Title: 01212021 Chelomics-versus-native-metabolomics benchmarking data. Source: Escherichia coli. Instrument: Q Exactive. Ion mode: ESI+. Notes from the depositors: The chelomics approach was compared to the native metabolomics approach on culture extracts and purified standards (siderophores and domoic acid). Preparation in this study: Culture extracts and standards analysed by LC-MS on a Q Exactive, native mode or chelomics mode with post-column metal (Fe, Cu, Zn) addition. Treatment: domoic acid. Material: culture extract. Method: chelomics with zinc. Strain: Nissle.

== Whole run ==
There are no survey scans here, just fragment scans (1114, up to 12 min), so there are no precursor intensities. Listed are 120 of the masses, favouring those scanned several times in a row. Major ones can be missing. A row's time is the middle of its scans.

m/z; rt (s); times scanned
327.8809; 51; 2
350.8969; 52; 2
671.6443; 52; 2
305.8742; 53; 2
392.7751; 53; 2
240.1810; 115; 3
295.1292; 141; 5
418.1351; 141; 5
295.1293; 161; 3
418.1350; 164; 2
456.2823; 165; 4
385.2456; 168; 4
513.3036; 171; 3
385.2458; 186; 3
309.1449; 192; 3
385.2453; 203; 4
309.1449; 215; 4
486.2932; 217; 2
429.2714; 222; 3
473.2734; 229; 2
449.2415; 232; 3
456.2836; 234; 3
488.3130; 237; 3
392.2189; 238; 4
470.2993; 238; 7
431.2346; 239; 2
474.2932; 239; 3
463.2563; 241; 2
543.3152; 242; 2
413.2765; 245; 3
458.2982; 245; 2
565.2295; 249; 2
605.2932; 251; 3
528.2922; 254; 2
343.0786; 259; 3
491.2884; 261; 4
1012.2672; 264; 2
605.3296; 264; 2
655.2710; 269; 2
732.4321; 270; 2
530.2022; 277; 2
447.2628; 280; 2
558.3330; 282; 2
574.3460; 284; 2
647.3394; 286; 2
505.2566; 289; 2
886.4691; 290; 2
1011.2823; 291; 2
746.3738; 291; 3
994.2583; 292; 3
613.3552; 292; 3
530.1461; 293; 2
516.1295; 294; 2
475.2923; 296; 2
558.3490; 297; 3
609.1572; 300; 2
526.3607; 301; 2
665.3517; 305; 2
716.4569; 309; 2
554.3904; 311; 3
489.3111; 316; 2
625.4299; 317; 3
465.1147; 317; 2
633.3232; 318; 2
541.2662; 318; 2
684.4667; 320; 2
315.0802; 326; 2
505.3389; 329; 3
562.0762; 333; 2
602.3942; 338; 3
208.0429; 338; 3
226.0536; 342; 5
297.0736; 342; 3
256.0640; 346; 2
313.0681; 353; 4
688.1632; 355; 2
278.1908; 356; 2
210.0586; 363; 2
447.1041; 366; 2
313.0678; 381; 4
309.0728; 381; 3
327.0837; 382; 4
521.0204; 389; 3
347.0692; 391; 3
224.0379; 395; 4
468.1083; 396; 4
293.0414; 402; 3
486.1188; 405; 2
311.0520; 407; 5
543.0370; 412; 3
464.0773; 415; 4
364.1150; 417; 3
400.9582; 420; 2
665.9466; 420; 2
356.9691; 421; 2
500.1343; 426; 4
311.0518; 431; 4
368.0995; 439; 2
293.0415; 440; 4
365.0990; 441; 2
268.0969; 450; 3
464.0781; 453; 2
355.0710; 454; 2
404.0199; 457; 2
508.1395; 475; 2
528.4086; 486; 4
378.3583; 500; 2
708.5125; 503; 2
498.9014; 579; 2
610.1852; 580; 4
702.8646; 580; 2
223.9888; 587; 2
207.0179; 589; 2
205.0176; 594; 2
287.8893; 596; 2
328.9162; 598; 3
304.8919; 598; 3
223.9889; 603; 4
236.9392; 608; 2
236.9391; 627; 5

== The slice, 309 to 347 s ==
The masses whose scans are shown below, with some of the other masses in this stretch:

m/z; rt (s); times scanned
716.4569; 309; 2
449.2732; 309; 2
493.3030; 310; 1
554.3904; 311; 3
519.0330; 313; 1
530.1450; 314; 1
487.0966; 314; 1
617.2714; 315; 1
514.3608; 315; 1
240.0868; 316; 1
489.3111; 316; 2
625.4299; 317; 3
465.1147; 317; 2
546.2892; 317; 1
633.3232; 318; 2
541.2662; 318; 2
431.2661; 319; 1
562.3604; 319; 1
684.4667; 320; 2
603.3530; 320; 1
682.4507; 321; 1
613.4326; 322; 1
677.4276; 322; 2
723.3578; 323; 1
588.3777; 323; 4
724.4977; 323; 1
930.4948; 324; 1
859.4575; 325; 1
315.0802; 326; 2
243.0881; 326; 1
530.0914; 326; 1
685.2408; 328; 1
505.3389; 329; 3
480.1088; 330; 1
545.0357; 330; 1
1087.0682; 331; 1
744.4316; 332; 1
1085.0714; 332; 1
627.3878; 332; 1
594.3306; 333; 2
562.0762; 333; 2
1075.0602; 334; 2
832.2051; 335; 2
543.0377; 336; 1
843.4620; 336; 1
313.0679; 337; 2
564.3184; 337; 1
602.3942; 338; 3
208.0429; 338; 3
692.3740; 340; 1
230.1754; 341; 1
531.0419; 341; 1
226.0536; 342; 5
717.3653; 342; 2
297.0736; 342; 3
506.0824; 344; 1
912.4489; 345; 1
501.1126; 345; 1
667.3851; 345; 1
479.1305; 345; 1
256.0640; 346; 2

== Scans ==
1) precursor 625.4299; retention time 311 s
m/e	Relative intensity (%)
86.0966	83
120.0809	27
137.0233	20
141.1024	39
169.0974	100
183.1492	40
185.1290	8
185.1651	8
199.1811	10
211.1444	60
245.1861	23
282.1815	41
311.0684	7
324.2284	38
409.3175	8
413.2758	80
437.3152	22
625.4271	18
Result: Ion C31H57N6O7+, likely [M+H]+ of C31H56N6O7; structure open.
Peak formulas, by exact mass:
- 86.0966: C5H12N+
- 120.0809: C8H10N+
- 137.0233: C7H5O3+
- 141.1024: C7H13N2O+
- 169.0974: C8H13N2O2+
- 183.1492: C10H19N2O+
- 185.1290: C9H17N2O2+
- 185.1651: C10H21N2O+
- 199.1811: C11H23N2O+
- 211.1444: C11H19N2O2+
- 245.1861: C12H25N2O3+
- 282.1815: C14H24N3O3+
- 324.2284: C17H30N3O3+
- 413.2758: C20H37N4O5+
- 437.3152: C28H41N2O2+
- 625.4271: C31H57N6O7+ (precursor)

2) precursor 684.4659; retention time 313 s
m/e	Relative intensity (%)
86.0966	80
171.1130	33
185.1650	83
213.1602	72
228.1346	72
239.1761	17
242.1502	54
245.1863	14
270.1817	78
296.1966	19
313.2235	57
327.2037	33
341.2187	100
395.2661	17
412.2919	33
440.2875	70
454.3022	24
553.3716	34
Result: Ion C33H62N7O8+, likely [M+H]+ of C33H61N7O8; structure open. Class: Carboxylic acids and derivatives.
Peak formulas, by exact mass:
- 86.0966: C5H12N+
- 171.1130: C8H15N2O2+
- 185.1650: C10H21N2O+
- 213.1602: C11H21N2O2+
- 228.1346: C10H18N3O3+
- 239.1761: C13H23N2O2+
- 242.1502: C11H20N3O3+
- 245.1863: C12H25N2O3+
- 270.1817: C13H24N3O3+
- 296.1966: C15H26N3O3+
- 313.2235: C15H29N4O3+
- 327.2037: C15H27N4O4+
- 440.2875: C21H38N5O5+
- 454.3022: C22H40N5O5+
- 553.3716: C27H49N6O6+

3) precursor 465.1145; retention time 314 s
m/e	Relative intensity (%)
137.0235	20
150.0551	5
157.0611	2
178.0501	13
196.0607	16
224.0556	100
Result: [M+H]+ of C20H20N2O11; best candidate, uncertain: 2,3-dihydroxy-N-benzoylserine dimer, O=C(NC(COC(=O)C(CO)NC(=O)c1cccc(O)c1O)C(=O)O)c1cccc(O)c1O.
Candidates for C20H20N2O11 [M+H]+, with the chance of each:
- 2,3-dihydroxy-N-benzoylserine dimer, O=C(NC(COC(=O)C(CO)NC(=O)c1cccc(O)c1O)C(=O)O)c1cccc(O)c1O: 0.58
- something else: 0.42
Peak formulas, by exact mass:
- 137.0235: C7H5O3+
- 150.0551: C8H8NO2+
- 178.0501: C9H8NO3+
- 196.0607: C9H10NO4+
- 224.0556: C10H10NO5+

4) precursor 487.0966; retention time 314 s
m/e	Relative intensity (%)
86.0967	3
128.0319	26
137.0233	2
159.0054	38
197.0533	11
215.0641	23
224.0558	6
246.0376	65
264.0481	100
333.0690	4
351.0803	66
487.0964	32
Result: Elutes with scan 3, and together they fit one molecule, C20H20N2O11, as [M+H]+ there and [M+Na]+ here. [M+Na]+ of C20H20N2O11, probably 2,3-dihydroxy-N-benzoylserine dimer, O=C(NC(COC(=O)C(CO)NC(=O)c1cccc(O)c1O)C(=O)O)c1cccc(O)c1O. Class: Peptidomimetics.
Candidates for C20H20N2O11 [M+Na]+, with the chance of each:
- 2,3-dihydroxy-N-benzoylserine dimer, O=C(NC(COC(=O)C(CO)NC(=O)c1cccc(O)c1O)C(=O)O)c1cccc(O)c1O: 0.74
- something else: 0.26
Peak formulas, by exact mass:
- 128.0319: C3H7NNaO3+
- 159.0054: C7H4NaO3+
- 197.0533: C6H10N2NaO4+
- 215.0641: C6H12N2NaO5+
- 224.0558: C10H10NO5+
- 246.0376: C10H9NNaO5+
- 264.0481: C10H11NNaO6+
- 351.0803: C13H16N2NaO8+
- 487.0964: C20H20N2NaO11+ (precursor)

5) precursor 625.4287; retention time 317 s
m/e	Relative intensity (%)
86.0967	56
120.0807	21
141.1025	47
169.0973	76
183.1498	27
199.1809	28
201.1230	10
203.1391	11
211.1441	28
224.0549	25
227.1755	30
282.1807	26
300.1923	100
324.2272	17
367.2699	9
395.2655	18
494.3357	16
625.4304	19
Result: Ion C31H57N6O7+, likely [M+H]+ of C31H56N6O7; structure open.
Peak formulas, by exact mass:
- 86.0967: C5H12N+
- 120.0807: C8H10N+
- 141.1025: C7H13N2O+
- 169.0973: C8H13N2O2+
- 183.1498: C10H19N2O+
- 199.1809: C11H23N2O+
- 201.1230: C9H17N2O3+
- 203.1391: C9H19N2O3+
- 211.1441: C11H19N2O2+
- 224.0549: C10H10NO5+
- 227.1755: C12H23N2O2+
- 282.1807: C14H24N3O3+
- 300.1923: C14H26N3O4+
- 395.2655: C20H35N4O4+
- 625.4304: C31H57N6O7+ (precursor)

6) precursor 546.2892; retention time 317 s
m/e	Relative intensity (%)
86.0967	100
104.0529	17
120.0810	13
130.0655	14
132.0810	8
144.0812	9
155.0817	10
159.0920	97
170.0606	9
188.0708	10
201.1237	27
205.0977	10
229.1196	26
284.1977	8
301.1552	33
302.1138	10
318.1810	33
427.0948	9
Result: Low-mass fragments fit 159.0920 C10H11N2+, 155.0817 C7H11N2O2+, 144.0812 C10H10N+, 132.0810 C9H10N+, 130.0655 C9H8N+, 120.0810 C8H10N+, 86.0967 C5H12N+. Possible markers: 159.0920 (tryptophan immonium), 86.0967 (leucine or isoleucine immonium).

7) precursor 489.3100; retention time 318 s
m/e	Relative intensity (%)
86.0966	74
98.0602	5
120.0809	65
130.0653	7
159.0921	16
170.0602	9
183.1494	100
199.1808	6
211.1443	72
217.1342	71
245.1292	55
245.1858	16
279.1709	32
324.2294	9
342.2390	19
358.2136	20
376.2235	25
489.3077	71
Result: Ion C26H41N4O5+, likely [M+H]+ of C26H40N4O5; structure open. Class: Polypeptides.
Peak formulas, by exact mass:
- 86.0966: C5H12N+
- 98.0602: C5H8NO+
- 120.0809: C8H10N+
- 130.0653: C9H8N+
- 159.0921: C10H11N2+
- 170.0602: C11H8NO+
- 183.1494: C10H19N2O+
- 199.1808: C11H23N2O+
- 211.1443: C11H19N2O2+
- 217.1342: C13H17N2O+
- 245.1292: C14H17N2O2+
- 245.1858: C12H25N2O3+
- 279.1709: C15H23N2O3+
- 324.2294: C17H30N3O3+
- 342.2390: C17H32N3O4+
- 358.2136: C20H28N3O3+
- 376.2235: C20H30N3O4+
- 489.3077: C26H41N4O5+ (precursor)

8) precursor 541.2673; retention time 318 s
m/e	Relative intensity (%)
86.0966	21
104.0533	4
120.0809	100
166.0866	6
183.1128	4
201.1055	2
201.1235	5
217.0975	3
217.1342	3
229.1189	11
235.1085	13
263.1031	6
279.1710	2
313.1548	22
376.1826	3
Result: Ion C28H37N4O7+, likely [M+H]+ of C28H36N4O7; structure open. Class: Polypeptides.
Candidates for C28H36N4O7 [M+H]+, with the chance of each:
- CC(C)CC(N)C(=O)NC(CC(=O)O)C(=O)NC(Cc1ccccc1)C(=O)NC(Cc1ccccc1)C(=O)O (in silico): 0.16
- something else: 0.84
Peak formulas, by exact mass:
- 86.0966: C5H12N+
- 120.0809: C8H10N+
- 166.0866: C9H12NO2+
- 183.1128: C9H15N2O2+
- 201.1235: C9H17N2O3+
- 229.1189: C10H17N2O4+
- 235.1085: C12H15N2O3+
- 263.1031: C13H15N2O4+
- 313.1548: C18H21N2O3+

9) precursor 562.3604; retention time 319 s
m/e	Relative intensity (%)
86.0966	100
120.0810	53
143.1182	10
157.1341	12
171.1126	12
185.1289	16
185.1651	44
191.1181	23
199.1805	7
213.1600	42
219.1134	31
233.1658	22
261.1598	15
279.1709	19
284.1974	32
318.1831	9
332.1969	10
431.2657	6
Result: Ion C29H48N5O6+, likely [M+H]+ of C29H47N5O6; structure open.
Peak formulas, by exact mass:
- 86.0966: C5H12N+
- 120.0810: C8H10N+
- 143.1182: C7H15N2O+
- 157.1341: C8H17N2O+
- 171.1126: C8H15N2O2+
- 185.1289: C9H17N2O2+
- 185.1651: C10H21N2O+
- 191.1181: C11H15N2O+
- 199.1805: C11H23N2O+
- 213.1600: C11H21N2O2+
- 219.1134: C12H15N2O2+
- 233.1658: C14H21N2O+
- 261.1598: C15H21N2O2+
- 279.1709: C15H23N2O3+
- 284.1974: C14H26N3O3+
- 332.1969: C18H26N3O3+
- 431.2657: C23H35N4O4+

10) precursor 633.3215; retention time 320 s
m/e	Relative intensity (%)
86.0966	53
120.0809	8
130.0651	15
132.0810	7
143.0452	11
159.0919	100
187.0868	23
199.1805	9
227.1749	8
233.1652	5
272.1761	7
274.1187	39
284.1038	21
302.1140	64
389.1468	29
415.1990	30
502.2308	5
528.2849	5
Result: Ion C30H45N6O9+, likely [M+H]+ of C30H44N6O9; structure open. Class: Polypeptides.
Peak formulas, by exact mass:
- 86.0966: C5H12N+
- 120.0809: C8H10N+
- 130.0651: C9H8N+
- 132.0810: C9H10N+
- 143.0452: C5H7N2O3+
- 159.0919: C10H11N2+
- 187.0868: C11H11N2O+
- 199.1805: C11H23N2O+
- 227.1749: C12H23N2O2+
- 233.1652: C14H21N2O+
- 272.1761: C16H22N3O+
- 274.1187: C14H16N3O3+
- 284.1038: C15H14N3O3+
- 302.1140: C15H16N3O4+
- 389.1468: C18H21N4O6+
- 415.1990: C21H27N4O5+
- 502.2308: C24H32N5O7+

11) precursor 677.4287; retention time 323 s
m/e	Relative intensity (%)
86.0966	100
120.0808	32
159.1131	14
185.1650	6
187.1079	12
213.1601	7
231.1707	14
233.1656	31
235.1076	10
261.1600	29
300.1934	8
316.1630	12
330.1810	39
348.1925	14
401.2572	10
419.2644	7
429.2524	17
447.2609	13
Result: Low-mass fragments fit 159.1131 C7H15N2O2+, 120.0808 C8H10N+, 86.0966 C5H12N+. Possible markers: 120.0808 (phenylalanine immonium), 86.0966 (leucine or isoleucine immonium).

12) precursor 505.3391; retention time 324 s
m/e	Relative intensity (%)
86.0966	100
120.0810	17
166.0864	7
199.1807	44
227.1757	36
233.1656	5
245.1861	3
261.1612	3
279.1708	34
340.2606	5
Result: Tentatively CC(C)CC(N)C(=O)NC(CC(C)C)C(=O)NC(CC(C)C)C(=O)NC(Cc1ccccc1)C(=O)O or a related isomer (C27H44N4O5, [M+H]+). Class: Polypeptides.
Candidates for C27H44N4O5 [M+H]+, with the chance of each:
- CC(C)CC(N)C(=O)NC(CC(C)C)C(=O)NC(CC(C)C)C(=O)NC(Cc1ccccc1)C(=O)O: 0.16
- CCC(C)C(N)C(=O)NC(C(=O)NC(C(=O)NC(Cc1ccccc1)C(=O)O)C(C)CC)C(C)CC: 0.06
- something else: 0.78
Peak formulas, by exact mass:
- 86.0966: C5H12N+
- 120.0810: C8H10N+
- 166.0864: C9H12NO2+
- 199.1807: C11H23N2O+
- 227.1757: C12H23N2O2+
- 233.1656: C14H21N2O+
- 279.1708: C15H23N2O3+
- 340.2606: C18H34N3O3+

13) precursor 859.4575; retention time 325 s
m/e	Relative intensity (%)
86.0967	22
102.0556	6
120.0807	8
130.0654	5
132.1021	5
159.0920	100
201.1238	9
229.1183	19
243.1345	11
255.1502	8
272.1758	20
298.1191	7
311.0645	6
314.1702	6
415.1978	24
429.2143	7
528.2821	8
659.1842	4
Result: Low-mass fragments fit 159.0920 C10H11N2+, 130.0654 C9H8N+, 120.0807 C8H10N+, 102.0556 C4H8NO2+, 86.0967 C5H12N+. Possible markers: 159.0920 (tryptophan immonium), 86.0967 (leucine or isoleucine immonium).

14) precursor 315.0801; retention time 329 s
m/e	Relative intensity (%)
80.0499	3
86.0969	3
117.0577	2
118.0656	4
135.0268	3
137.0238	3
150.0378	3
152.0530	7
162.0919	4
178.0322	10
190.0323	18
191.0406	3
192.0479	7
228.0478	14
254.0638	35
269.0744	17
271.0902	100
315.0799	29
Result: Ion C16H15N2O3S+, likely [M+H]+ of C16H14N2O3S; structure open.
Peak formulas, by exact mass:
- 152.0530: C8H10NS+
- 178.0322: C9H8NOS+
- 190.0323: C10H8NOS+
- 192.0479: C10H10NOS+
- 228.0478: C13H10NOS+
- 254.0638: C15H12NOS+
- 269.0744: C15H13N2OS+
- 271.0902: C15H15N2OS+
- 315.0799: C16H15N2O3S+ (precursor)

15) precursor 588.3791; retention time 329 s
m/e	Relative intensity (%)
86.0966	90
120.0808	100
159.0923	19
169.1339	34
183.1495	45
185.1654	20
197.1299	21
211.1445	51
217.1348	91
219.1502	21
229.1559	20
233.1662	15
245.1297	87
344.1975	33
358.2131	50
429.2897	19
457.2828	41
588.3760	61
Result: Tentatively CCC(C)C(NC(=O)C1CCCN1C(=O)C(N)Cc1ccccc1)C(=O)NC(CC(C)C)C(=O)NC(C(=O)O)C(C)C or a related isomer (C31H49N5O6, [M+H]+). Class: Polypeptides.
Peak formulas, by exact mass:
- 86.0966: C5H12N+
- 120.0808: C8H10N+
- 159.0923: C10H11N2+
- 169.1339: C9H17N2O+
- 183.1495: C10H19N2O+
- 185.1654: C10H21N2O+
- 211.1445: C11H19N2O2+
- 217.1348: C13H17N2O+
- 219.1502: C13H19N2O+
- 229.1559: C11H21N2O3+
- 245.1297: C14H17N2O2+
- 344.1975: C19H26N3O3+
- 358.2131: C20H28N3O3+
- 429.2897: C29H37N2O+
- 588.3760: C31H50N5O6+ (precursor)

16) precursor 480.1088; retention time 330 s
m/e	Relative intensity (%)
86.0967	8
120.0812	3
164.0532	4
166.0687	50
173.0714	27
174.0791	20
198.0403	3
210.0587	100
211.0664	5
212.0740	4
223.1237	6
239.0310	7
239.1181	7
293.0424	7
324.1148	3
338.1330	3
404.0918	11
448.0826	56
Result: Mass differences fit CH4O to 448.0826. Low-mass fragments fit 86.0967 C5H12N+.

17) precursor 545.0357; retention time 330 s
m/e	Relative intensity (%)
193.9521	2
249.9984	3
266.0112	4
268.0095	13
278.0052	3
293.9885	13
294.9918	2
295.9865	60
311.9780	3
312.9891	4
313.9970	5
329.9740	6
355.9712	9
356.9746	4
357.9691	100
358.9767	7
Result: Likely inorganic or metal-containing ion.

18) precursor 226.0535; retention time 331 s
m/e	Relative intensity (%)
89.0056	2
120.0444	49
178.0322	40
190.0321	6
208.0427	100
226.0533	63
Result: Ion C10H12NO3S+, likely [M+H]+ of C10H11NO3S; structure open.
Candidates for C10H11NO3S [M+H]+, with the chance of each:
- OCC1N=C(c2ccccc2O)SC1O (in silico): 0.05
- Oc1ccccc1C1=NC(C(O)O)CS1 (in silico): 0.04
- OCC1(O)CSC(c2ccccc2O)=N1 (in silico): 0.03
- something else: 0.88
Peak formulas, by exact mass:
- 120.0444: C7H6NO+
- 178.0322: C9H8NOS+
- 190.0321: C10H8NOS+
- 208.0427: C10H10NO2S+
- 226.0533: C10H12NO3S+ (precursor)

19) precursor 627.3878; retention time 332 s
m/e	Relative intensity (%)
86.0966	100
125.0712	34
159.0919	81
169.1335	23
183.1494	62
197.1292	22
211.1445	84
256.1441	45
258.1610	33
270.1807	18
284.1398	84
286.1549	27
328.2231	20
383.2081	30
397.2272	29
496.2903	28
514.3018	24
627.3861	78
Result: Low-mass fragments fit 169.1335 C9H17N2O+, 159.0919 C10H11N2+, 125.0712 C6H9N2O+, 86.0966 C5H12N+. Possible markers: 159.0919 (tryptophan immonium), 86.0966 (leucine or isoleucine immonium).

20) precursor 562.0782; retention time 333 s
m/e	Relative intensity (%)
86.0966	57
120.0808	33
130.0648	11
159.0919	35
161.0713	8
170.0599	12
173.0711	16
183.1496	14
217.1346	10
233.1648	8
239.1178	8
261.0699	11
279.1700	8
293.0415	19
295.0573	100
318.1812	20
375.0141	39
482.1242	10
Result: Low-mass fragments fit 159.0919 C10H11N2+, 130.0648 C9H8N+, 120.0808 C8H10N+, 86.0966 C5H12N+. Possible markers: 159.0919 (tryptophan immonium), 120.0808 (phenylalanine immonium), 86.0966 (leucine or isoleucine immonium).

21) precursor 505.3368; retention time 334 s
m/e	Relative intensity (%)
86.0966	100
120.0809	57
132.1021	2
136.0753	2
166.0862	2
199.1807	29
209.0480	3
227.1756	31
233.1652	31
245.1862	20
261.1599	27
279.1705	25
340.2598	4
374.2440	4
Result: Tentatively CC(C)CC(N)C(=O)NC(CC(C)C)C(=O)NC(CC(C)C)C(=O)NC(Cc1ccccc1)C(=O)O or a related isomer (C27H44N4O5, [M+H]+). Class: Polypeptides.
Candidates for C27H44N4O5 [M+H]+, with the chance of each:
- CC(C)CC(N)C(=O)NC(CC(C)C)C(=O)NC(CC(C)C)C(=O)NC(Cc1ccccc1)C(=O)O: 0.16
- CCC(C)C(N)C(=O)NC(C(=O)NC(C(=O)NC(Cc1ccccc1)C(=O)O)C(C)CC)C(C)CC: 0.06
- something else: 0.78
Peak formulas, by exact mass:
- 86.0966: C5H12N+
- 120.0809: C8H10N+
- 199.1807: C11H23N2O+
- 227.1756: C12H23N2O2+
- 233.1652: C14H21N2O+
- 245.1862: C12H25N2O3+
- 261.1599: C15H21N2O2+
- 279.1705: C15H23N2O3+
- 374.2440: C21H32N3O3+

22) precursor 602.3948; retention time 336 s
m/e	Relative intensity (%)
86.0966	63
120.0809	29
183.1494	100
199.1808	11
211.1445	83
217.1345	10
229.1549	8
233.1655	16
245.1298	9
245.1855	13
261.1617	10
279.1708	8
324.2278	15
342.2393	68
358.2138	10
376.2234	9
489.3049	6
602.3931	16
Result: Ion C32H52N5O6+, likely [M+H]+ of C32H51N5O6; structure open.
Peak formulas, by exact mass:
- 86.0966: C5H12N+
- 120.0809: C8H10N+
- 183.1494: C10H19N2O+
- 199.1808: C11H23N2O+
- 211.1445: C11H19N2O2+
- 217.1345: C13H17N2O+
- 229.1549: C11H21N2O3+
- 233.1655: C14H21N2O+
- 245.1298: C14H17N2O2+
- 245.1855: C12H25N2O3+
- 279.1708: C15H23N2O3+
- 324.2278: C17H30N3O3+
- 342.2393: C17H32N3O4+
- 358.2138: C20H28N3O3+
- 376.2234: C20H30N3O4+
- 602.3931: C32H52N5O6+ (precursor)

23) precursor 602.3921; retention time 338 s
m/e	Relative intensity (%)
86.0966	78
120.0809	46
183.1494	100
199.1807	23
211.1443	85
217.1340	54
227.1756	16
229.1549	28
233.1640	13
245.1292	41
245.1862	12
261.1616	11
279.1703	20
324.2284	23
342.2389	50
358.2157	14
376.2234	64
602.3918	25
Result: Ion C32H52N5O6+, likely [M+H]+ of C32H51N5O6; structure open.
Peak formulas, by exact mass:
- 86.0966: C5H12N+
- 120.0809: C8H10N+
- 183.1494: C10H19N2O+
- 199.1807: C11H23N2O+
- 211.1443: C11H19N2O2+
- 217.1340: C13H17N2O+
- 227.1756: C12H23N2O2+
- 229.1549: C11H21N2O3+
- 233.1640: C12H19N5+•
- 245.1292: C14H17N2O2+
- 245.1862: C12H25N2O3+
- 279.1703: C15H23N2O3+
- 324.2284: C17H30N3O3+
- 342.2389: C17H32N3O4+
- 358.2157: C22H30O4+•
- 376.2234: C20H30N3O4+
- 602.3918: C32H52N5O6+ (precursor)

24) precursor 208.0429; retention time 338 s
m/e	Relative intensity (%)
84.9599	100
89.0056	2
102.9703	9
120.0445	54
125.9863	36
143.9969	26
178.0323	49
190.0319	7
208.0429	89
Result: Elutes with scan 18, and the two masses fit one molecule, C10H11NO3S, as [M+H]+ there and [M+H-H2O]+ here. That would make the ion C10H10NO2S+.

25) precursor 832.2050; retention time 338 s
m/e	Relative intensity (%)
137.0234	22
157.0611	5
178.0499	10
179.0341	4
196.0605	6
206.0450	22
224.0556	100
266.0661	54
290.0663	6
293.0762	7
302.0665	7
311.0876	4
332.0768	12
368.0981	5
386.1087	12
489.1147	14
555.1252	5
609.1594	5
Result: Ion C36H38N3O20+, likely [M+H]+ of C36H37N3O20; structure open.
Candidates for C36H37N3O20 [M+H]+, with the chance of each:
- monoglucosyl-enterobactin, O=C(NC1COC(=O)C(NC(=O)c2cccc(O)c2O)COC(=O)C(NC(=O)c2cc(C3OC(CO)C(O)C(O)C3O)cc(O)c2O)COC1=O)c1cccc(O)c1O: 0.10
- something else: 0.90
Peak formulas, by exact mass:
- 137.0234: C7H5O3+
- 157.0611: C6H9N2O3+
- 178.0499: C9H8NO3+
- 179.0341: C9H7O4+
- 196.0605: C9H10NO4+
- 206.0450: C10H8NO4+
- 224.0556: C10H10NO5+
- 266.0661: C12H12NO6+
- 290.0663: C14H12NO6+
- 293.0762: C13H13N2O6+
- 302.0665: C15H12NO6+
- 311.0876: C13H15N2O7+
- 332.0768: C16H14NO7+
- 368.0981: C16H18NO9+
- 386.1087: C16H20NO10+
- 489.1147: C22H21N2O11+
- 555.1252: C26H23N2O12+

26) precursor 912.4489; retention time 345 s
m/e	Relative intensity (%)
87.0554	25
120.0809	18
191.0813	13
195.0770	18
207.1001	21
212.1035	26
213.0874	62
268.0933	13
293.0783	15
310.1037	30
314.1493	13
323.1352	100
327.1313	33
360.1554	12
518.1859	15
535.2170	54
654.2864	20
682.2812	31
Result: Low-mass fragments fit 120.0809 C8H10N+, 87.0554 C3H7N2O+. Possible markers: 120.0809 (phenylalanine immonium).

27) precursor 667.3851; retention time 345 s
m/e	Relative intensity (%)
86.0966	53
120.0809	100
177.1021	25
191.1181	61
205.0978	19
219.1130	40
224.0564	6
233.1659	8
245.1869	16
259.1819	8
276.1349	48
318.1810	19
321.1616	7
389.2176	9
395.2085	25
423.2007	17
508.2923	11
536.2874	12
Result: Ion C35H51N6O7+, likely [M+H]+ of C35H50N6O7; structure open.
Peak formulas, by exact mass:
- 86.0966: C5H12N+
- 120.0809: C8H10N+
- 177.1021: C10H13N2O+
- 191.1181: C11H15N2O+
- 205.0978: C11H13N2O2+
- 219.1130: C12H15N2O2+
- 233.1659: C14H21N2O+
- 245.1869: C12H25N2O3+
- 259.1819: C16H23N2O+
- 276.1349: C14H18N3O3+
- 318.1810: C17H24N3O3+
- 389.2176: C20H29N4O4+
- 508.2923: C28H38N5O4+
- 536.2874: C29H38N5O5+

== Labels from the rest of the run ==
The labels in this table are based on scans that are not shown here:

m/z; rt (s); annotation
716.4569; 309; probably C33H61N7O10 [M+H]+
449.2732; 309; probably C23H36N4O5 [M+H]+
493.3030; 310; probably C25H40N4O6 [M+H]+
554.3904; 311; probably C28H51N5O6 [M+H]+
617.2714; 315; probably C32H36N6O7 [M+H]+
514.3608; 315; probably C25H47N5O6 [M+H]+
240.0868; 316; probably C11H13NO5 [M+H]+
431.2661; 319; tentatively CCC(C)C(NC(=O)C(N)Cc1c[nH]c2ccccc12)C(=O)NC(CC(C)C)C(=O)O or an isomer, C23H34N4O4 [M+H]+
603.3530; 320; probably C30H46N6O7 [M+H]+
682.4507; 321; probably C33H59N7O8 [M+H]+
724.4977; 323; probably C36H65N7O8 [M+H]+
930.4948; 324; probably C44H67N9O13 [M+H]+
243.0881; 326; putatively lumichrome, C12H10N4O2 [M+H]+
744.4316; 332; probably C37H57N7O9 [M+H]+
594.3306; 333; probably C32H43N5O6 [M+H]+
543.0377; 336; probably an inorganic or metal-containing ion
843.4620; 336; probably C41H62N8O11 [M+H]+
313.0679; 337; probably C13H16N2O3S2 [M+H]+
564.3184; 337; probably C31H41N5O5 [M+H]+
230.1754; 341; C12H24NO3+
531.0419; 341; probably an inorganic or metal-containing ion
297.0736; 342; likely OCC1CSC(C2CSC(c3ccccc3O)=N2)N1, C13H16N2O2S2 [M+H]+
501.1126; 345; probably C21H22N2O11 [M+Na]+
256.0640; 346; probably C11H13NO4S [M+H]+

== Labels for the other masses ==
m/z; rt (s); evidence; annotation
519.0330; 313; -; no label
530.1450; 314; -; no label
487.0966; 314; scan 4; likely 2,3-dihydroxy-N-benzoylserine dimer, C20H20N2O11 [M+Na]+
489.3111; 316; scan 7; probably C26H40N4O5 [M+H]+
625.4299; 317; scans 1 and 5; probably C31H56N6O7 [M+H]+
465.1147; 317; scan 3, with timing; probably [M+H]+ of the molecule that gives 487.0966 (likely 2,3-dihydroxy-N-benzoylserine dimer)
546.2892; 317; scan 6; no label
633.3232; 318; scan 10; probably C30H44N6O9 [M+H]+
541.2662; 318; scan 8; probably C28H36N4O7 [M+H]+
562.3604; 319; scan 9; probably C29H47N5O6 [M+H]+
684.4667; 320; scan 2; probably C33H61N7O8 [M+H]+
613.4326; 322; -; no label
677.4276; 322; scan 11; no label
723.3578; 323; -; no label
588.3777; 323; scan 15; tentatively CCC(C)C(NC(=O)C1CCCN1C(=O)C(N)Cc1ccccc1)C(=O)NC(CC(C)C)C(=O)NC(C(=O)O)C(C)C or an isomer, C31H49N5O6 [M+H]+
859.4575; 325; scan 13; no label
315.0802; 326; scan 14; probably C16H14N2O3S [M+H]+
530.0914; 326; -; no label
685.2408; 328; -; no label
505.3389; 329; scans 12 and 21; tentatively CC(C)CC(N)C(=O)NC(CC(C)C)C(=O)NC(CC(C)C)C(=O)NC(Cc1ccccc1)C(=O)O or an isomer, C27H44N4O5 [M+H]+
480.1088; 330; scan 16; no label
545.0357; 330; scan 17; probably an inorganic or metal-containing ion
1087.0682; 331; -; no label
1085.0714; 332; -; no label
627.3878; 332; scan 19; no label
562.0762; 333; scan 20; no label
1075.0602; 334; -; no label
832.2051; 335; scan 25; probably C36H37N3O20 [M+H]+
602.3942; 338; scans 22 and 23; probably C32H51N5O6 [M+H]+
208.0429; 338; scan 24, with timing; probably [M+H-H2O]+ of the molecule that gives 226.0536 (C10H11NO3S)
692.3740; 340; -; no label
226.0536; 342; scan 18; probably C10H11NO3S [M+H]+
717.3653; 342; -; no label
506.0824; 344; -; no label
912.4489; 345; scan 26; no label
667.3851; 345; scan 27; probably C35H50N6O7 [M+H]+
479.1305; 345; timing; probably [M+H]+ of the molecule that gives 501.1126 (C21H22N2O11)

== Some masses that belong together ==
- At 314 s, 2 masses probably come from one molecule, likely 2,3-dihydroxy-N-benzoylserine dimer (C20H20N2O11): 487.0966 [M+Na]+ and 465.1147 [M+H]+.
- At 342 s, 2 masses probably come from one molecule, C10H11NO3S: 226.0536 [M+H]+ and 208.0429 [M+H-H2O]+.
- At 345 s, 2 masses probably come from one molecule, C21H22N2O11: 501.1126 [M+Na]+ and 479.1305 [M+H]+.